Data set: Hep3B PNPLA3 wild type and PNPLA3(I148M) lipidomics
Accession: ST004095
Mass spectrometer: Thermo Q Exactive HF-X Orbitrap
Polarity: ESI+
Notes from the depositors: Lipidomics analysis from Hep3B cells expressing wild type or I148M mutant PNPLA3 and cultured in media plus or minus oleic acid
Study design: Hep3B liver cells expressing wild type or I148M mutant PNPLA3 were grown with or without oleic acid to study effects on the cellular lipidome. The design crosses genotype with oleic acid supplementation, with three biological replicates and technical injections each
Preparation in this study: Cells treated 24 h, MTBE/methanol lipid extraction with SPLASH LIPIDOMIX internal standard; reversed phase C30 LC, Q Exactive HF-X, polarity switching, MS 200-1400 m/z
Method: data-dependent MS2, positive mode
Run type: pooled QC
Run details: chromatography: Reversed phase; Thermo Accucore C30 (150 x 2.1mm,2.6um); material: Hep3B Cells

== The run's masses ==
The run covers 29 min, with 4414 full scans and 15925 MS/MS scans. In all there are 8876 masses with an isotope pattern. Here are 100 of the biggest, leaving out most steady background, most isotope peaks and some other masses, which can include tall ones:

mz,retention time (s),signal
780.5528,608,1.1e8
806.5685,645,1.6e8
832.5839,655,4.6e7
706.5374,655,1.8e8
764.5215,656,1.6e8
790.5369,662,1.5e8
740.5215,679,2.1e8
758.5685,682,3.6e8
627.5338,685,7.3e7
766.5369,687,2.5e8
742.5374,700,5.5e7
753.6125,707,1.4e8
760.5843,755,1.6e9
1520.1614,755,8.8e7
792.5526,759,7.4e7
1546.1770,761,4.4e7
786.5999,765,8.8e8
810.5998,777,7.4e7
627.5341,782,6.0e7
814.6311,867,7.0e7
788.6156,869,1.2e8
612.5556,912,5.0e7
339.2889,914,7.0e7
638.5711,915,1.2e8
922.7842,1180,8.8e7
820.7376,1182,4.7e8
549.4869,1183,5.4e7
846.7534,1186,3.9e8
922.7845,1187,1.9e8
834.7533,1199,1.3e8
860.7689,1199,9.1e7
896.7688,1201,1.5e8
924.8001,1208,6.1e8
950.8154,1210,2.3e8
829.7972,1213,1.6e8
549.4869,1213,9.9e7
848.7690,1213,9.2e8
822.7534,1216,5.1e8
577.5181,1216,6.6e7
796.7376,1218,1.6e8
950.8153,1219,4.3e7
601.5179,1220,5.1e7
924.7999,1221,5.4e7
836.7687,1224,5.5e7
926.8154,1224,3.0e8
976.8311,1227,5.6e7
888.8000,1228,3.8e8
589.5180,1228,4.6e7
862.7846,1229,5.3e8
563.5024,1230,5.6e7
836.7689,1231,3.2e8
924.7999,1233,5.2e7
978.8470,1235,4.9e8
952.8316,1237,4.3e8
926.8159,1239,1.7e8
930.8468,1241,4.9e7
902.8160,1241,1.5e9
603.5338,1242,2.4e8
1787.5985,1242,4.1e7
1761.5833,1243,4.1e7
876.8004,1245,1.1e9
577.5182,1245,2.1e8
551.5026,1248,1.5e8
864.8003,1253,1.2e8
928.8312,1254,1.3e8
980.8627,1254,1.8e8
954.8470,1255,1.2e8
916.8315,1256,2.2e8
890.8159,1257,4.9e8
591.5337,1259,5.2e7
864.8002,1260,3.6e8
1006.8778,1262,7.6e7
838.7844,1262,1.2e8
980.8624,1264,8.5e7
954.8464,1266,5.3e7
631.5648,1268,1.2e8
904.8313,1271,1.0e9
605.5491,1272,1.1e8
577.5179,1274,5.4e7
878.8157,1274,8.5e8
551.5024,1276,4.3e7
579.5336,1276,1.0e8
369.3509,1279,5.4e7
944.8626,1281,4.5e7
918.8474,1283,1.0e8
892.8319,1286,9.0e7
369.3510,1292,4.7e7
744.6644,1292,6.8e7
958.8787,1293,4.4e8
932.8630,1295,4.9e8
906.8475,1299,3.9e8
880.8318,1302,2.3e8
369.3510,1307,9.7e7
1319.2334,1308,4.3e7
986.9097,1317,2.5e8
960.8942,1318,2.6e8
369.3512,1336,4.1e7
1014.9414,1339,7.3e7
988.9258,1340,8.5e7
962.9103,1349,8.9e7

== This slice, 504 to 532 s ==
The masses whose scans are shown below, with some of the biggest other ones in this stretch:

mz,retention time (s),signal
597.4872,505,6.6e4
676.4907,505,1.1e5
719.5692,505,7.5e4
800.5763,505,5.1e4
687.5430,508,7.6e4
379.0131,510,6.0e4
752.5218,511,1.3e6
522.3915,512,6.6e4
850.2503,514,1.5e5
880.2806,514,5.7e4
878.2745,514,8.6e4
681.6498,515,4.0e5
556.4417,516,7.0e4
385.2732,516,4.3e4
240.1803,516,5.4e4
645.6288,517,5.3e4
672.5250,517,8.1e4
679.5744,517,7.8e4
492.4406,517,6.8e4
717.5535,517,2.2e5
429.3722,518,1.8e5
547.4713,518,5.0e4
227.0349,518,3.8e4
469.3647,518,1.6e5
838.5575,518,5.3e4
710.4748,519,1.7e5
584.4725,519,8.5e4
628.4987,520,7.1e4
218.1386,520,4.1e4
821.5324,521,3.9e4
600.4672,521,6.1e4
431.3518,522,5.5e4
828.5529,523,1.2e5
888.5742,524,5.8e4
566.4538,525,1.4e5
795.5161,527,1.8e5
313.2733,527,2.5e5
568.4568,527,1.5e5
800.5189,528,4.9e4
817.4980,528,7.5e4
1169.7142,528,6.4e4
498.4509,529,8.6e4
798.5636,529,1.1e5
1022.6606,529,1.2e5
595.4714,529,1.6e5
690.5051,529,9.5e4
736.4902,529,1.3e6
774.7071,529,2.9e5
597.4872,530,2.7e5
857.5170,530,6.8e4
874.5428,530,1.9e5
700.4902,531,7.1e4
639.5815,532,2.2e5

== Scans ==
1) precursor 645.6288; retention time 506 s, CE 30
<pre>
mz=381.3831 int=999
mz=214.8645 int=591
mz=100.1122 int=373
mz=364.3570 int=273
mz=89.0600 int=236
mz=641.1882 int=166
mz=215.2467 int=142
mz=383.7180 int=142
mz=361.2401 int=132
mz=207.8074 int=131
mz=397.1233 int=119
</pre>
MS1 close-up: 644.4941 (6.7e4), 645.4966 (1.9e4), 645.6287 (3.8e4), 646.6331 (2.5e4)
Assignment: Ion formula probably C42H81N2O2+.

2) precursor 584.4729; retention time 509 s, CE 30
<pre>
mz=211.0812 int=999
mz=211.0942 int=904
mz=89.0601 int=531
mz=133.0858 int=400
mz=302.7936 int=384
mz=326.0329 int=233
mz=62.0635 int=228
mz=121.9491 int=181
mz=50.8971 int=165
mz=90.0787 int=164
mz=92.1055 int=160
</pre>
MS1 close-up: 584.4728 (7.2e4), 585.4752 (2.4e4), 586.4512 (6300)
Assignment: No annotation.

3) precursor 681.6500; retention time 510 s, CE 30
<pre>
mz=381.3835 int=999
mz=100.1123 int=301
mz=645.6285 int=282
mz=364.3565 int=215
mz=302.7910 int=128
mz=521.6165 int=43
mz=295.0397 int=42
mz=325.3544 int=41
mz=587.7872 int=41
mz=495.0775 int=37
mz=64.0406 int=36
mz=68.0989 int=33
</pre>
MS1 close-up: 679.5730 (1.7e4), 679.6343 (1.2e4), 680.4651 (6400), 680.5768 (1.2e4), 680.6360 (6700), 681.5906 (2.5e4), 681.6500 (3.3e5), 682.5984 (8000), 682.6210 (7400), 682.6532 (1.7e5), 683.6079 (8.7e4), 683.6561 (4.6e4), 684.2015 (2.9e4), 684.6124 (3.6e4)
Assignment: The ion is C42H85N2O4+.

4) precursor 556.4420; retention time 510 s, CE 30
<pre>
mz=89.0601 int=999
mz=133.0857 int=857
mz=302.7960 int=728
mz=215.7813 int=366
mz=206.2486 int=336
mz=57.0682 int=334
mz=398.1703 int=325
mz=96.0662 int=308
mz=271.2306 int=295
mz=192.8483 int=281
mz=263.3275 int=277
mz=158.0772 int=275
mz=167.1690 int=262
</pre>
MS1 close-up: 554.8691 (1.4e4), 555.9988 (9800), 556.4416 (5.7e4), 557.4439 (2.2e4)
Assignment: Ion formula probably C28H62NO9+. A better scan would help confirm this. Some main peaks are unassigned, so the spectrum may be mixed.

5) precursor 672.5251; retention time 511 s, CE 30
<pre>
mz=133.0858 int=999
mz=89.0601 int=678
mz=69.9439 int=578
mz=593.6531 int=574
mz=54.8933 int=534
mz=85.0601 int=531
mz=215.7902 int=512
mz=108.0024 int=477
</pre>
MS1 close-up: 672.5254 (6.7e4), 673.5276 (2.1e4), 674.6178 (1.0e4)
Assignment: Ion formula probably C34H74NO11+. Some main peaks are unassigned, so the spectrum may be mixed.

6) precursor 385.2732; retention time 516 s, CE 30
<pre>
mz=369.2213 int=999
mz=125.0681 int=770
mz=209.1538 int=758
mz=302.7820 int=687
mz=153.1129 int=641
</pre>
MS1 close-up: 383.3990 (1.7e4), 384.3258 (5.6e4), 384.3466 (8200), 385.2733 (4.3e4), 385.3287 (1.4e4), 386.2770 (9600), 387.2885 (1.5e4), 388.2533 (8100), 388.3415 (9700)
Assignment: The ion is C25H37O3+. A better scan would help confirm this. Some main peaks are unassigned, so the spectrum may be mixed.

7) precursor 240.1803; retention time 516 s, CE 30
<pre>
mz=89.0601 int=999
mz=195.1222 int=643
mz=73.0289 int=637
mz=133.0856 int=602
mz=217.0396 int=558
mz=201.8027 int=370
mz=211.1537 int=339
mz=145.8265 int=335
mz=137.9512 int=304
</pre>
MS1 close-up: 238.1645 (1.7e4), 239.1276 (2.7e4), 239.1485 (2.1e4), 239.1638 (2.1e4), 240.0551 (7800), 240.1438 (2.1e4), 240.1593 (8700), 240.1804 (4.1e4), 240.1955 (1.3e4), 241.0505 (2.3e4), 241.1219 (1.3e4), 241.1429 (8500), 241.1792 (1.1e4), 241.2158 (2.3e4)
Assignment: Ion formula probably C10H26NO5+. The call may need more than this one scan. The spectrum may be mixed.

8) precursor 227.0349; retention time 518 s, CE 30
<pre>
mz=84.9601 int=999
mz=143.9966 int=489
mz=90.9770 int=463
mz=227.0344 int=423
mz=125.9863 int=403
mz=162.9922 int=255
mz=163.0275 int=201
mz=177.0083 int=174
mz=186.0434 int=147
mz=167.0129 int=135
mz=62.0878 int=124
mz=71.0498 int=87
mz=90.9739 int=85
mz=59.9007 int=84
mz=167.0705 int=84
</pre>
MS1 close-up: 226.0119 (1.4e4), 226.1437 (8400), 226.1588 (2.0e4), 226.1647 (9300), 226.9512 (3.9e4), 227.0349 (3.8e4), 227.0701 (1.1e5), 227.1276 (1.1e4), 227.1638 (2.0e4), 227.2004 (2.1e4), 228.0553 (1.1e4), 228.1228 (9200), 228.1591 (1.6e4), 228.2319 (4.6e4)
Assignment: Reads as inorganic or metal-containing ion. The spectrum may be mixed.

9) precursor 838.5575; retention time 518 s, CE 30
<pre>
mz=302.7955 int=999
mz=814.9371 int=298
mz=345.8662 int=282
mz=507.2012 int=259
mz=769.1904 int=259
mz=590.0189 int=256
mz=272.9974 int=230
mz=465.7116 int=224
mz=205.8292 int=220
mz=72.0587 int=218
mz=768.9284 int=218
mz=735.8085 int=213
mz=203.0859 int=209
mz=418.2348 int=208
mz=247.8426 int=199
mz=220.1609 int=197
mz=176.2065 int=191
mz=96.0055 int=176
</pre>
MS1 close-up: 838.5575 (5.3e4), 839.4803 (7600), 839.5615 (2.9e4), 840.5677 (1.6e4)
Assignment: The ion is C46H81NO10P+. A better scan would help confirm this. Some main peaks are unassigned, so the spectrum may be mixed.

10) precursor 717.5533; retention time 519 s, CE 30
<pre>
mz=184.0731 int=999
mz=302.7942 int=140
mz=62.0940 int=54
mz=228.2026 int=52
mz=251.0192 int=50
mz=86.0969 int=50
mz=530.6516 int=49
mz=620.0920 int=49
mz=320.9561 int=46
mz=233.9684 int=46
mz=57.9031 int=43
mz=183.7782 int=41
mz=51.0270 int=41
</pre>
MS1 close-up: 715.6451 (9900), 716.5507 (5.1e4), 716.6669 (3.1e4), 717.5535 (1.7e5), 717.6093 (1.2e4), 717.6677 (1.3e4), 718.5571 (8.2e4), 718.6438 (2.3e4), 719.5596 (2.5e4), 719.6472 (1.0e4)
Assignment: C39H78N2O7P+; most likely C39H77N2O7P as [M+H]+. No structure assigned.
Annotated peaks:
  184.0731 C5H15NO4P+
  86.0969 C5H12N+

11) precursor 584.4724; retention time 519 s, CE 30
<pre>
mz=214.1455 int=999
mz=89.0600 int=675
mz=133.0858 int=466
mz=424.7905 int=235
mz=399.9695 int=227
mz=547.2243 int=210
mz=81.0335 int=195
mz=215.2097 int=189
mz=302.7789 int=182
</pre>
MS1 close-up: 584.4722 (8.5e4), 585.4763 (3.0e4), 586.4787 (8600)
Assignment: Ion formula probably C30H66NO9+.

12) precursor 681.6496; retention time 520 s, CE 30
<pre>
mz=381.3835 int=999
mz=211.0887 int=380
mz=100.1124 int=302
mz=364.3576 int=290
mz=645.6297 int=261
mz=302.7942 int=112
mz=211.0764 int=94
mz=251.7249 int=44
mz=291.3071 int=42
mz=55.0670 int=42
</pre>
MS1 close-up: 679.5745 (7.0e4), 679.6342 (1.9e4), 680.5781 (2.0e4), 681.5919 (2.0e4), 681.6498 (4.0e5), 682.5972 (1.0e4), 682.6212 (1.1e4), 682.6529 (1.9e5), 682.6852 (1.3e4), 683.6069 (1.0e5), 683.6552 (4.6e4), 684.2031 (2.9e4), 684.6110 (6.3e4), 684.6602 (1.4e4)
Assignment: The ion is C42H85N2O4+.

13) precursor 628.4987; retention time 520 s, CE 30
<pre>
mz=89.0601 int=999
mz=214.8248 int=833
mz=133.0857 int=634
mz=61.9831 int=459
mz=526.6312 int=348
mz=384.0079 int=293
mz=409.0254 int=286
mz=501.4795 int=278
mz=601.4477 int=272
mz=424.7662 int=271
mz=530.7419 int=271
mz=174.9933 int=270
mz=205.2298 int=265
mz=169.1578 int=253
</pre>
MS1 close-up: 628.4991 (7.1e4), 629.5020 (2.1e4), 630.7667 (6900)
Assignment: C32H70NO10+; most likely C32H66O10 as [M+NH4]+. No structure assigned. Some main peaks are unassigned, so the spectrum may be mixed.

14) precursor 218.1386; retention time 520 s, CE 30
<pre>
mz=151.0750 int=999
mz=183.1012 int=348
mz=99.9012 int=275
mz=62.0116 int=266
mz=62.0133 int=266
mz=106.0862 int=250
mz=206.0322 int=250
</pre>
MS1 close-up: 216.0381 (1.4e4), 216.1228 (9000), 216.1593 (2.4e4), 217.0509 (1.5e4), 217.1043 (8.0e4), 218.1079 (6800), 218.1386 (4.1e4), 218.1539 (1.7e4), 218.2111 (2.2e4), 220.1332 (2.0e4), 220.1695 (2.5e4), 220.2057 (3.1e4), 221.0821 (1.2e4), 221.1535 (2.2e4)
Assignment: Ion formula probably C10H20NO4+. The spectrum may be mixed.
Annotated peaks:
  183.1012 C10H15O3+
  151.0750 C9H11O2+
  106.0862 C4H12NO2+

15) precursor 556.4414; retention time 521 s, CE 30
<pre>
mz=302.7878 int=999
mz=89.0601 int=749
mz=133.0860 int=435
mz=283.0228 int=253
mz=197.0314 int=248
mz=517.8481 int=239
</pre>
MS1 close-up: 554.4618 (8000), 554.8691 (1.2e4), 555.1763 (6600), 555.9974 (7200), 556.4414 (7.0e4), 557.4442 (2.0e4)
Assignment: Ion formula probably C28H62NO9+.

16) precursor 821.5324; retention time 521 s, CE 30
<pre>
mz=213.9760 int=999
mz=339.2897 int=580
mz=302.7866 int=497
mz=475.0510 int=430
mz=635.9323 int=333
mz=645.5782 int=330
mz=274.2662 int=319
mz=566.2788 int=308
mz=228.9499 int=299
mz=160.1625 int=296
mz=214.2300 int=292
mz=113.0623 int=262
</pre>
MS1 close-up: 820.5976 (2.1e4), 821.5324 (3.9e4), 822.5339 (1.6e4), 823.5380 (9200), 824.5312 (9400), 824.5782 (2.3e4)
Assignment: Ion formula probably C46H78O10P+. A better scan would help confirm this.

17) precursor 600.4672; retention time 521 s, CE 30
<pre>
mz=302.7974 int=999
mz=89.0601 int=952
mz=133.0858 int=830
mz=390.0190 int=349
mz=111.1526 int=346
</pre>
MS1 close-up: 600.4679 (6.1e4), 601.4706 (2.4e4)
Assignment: Ion formula probably C30H66NO10+.
Annotated peaks:
  133.0858 C6H13O3+
  89.0601 C4H9O2+

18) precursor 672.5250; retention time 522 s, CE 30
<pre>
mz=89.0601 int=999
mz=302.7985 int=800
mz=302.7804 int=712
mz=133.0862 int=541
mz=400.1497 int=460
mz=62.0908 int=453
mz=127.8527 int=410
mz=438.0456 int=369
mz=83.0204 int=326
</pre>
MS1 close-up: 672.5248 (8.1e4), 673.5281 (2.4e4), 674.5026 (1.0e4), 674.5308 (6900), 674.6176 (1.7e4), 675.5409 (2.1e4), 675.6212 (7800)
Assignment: Ion formula probably C34H74NO11+. Some main peaks are unassigned, so the spectrum may be mixed.

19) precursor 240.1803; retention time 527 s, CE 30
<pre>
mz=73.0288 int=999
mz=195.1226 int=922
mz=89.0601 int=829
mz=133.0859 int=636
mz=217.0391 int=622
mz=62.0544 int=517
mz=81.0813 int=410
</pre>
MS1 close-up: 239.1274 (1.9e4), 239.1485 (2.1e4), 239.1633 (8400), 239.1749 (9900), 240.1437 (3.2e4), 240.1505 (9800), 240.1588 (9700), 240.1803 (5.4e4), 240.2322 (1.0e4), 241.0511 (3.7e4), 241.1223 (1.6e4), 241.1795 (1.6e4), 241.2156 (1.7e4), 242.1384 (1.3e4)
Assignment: Ion formula probably C10H26NO5+. Likely class: Organooxygen compounds. The spectrum may be mixed.
Structure candidates for C10H22O5 [M+NH4]+, most likely first:
  0.30 3,6,9,12-Tetraoxatetradecan-1-ol, CCOCCOCCOCCOCCO
  0.70 something else
Annotated peaks:
  195.1226 C8H19O5+
  89.0601 C4H9O2+
  73.0288 C3H5O2+

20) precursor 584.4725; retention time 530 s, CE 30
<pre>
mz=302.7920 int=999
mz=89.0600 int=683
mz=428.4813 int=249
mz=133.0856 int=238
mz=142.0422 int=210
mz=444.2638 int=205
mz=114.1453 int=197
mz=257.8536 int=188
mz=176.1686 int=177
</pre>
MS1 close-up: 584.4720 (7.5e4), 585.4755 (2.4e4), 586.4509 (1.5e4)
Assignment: Ion formula probably C30H66NO9+. Some main peaks are unassigned, so the spectrum may be mixed.

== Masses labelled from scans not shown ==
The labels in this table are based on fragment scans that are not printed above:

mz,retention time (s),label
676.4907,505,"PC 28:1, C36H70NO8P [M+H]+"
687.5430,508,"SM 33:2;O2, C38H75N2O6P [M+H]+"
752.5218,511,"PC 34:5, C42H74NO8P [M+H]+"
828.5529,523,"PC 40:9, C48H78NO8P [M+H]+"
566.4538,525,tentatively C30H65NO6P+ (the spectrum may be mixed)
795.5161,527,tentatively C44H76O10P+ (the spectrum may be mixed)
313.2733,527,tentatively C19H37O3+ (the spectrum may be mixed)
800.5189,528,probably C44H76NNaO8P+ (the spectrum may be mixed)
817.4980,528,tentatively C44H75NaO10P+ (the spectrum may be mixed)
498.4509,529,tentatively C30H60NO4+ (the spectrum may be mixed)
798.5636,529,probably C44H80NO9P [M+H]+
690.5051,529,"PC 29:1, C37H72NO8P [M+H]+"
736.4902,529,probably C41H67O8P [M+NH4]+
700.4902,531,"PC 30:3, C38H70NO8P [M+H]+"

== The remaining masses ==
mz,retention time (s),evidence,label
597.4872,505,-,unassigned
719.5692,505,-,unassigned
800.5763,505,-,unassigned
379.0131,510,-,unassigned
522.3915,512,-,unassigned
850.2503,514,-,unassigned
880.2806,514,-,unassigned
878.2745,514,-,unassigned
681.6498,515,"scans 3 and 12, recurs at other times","probably C42H85N2O4+ (perhaps background, or a peak's tail)"
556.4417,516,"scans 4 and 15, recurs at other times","tentatively C28H62NO9+ (the spectrum may be mixed) (perhaps background, or a peak's tail)"
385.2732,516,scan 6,probably C25H37O3+ (the spectrum may be mixed)
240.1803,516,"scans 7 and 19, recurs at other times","tentatively C10H26NO5+ (the spectrum may be mixed) (perhaps background, or a peak's tail)"
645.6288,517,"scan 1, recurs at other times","tentatively C42H81N2O2+ (perhaps background, or a peak's tail)"
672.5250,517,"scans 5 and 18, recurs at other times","tentatively C34H74NO11+ (the spectrum may be mixed) (perhaps background, or a peak's tail)"
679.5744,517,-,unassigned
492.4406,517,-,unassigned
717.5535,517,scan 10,probably C39H77N2O7P [M+H]+
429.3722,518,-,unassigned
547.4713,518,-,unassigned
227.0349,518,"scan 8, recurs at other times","probably an inorganic or metal-containing ion (perhaps background, or a peak's tail)"
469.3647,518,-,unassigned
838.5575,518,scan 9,probably C46H81NO10P+ (the spectrum may be mixed)
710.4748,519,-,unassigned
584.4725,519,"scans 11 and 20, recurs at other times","tentatively C30H66NO9+ (perhaps background, or a peak's tail)"
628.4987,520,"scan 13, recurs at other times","probably C32H66O10 [M+NH4]+ (the spectrum may be mixed) (perhaps background, or a peak's tail)"
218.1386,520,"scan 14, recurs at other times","tentatively C10H20NO4+ (the spectrum may be mixed) (perhaps background, or a peak's tail)"
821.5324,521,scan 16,tentatively C46H78O10P+
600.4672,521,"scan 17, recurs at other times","tentatively C30H66NO10+ (perhaps background, or a peak's tail)"
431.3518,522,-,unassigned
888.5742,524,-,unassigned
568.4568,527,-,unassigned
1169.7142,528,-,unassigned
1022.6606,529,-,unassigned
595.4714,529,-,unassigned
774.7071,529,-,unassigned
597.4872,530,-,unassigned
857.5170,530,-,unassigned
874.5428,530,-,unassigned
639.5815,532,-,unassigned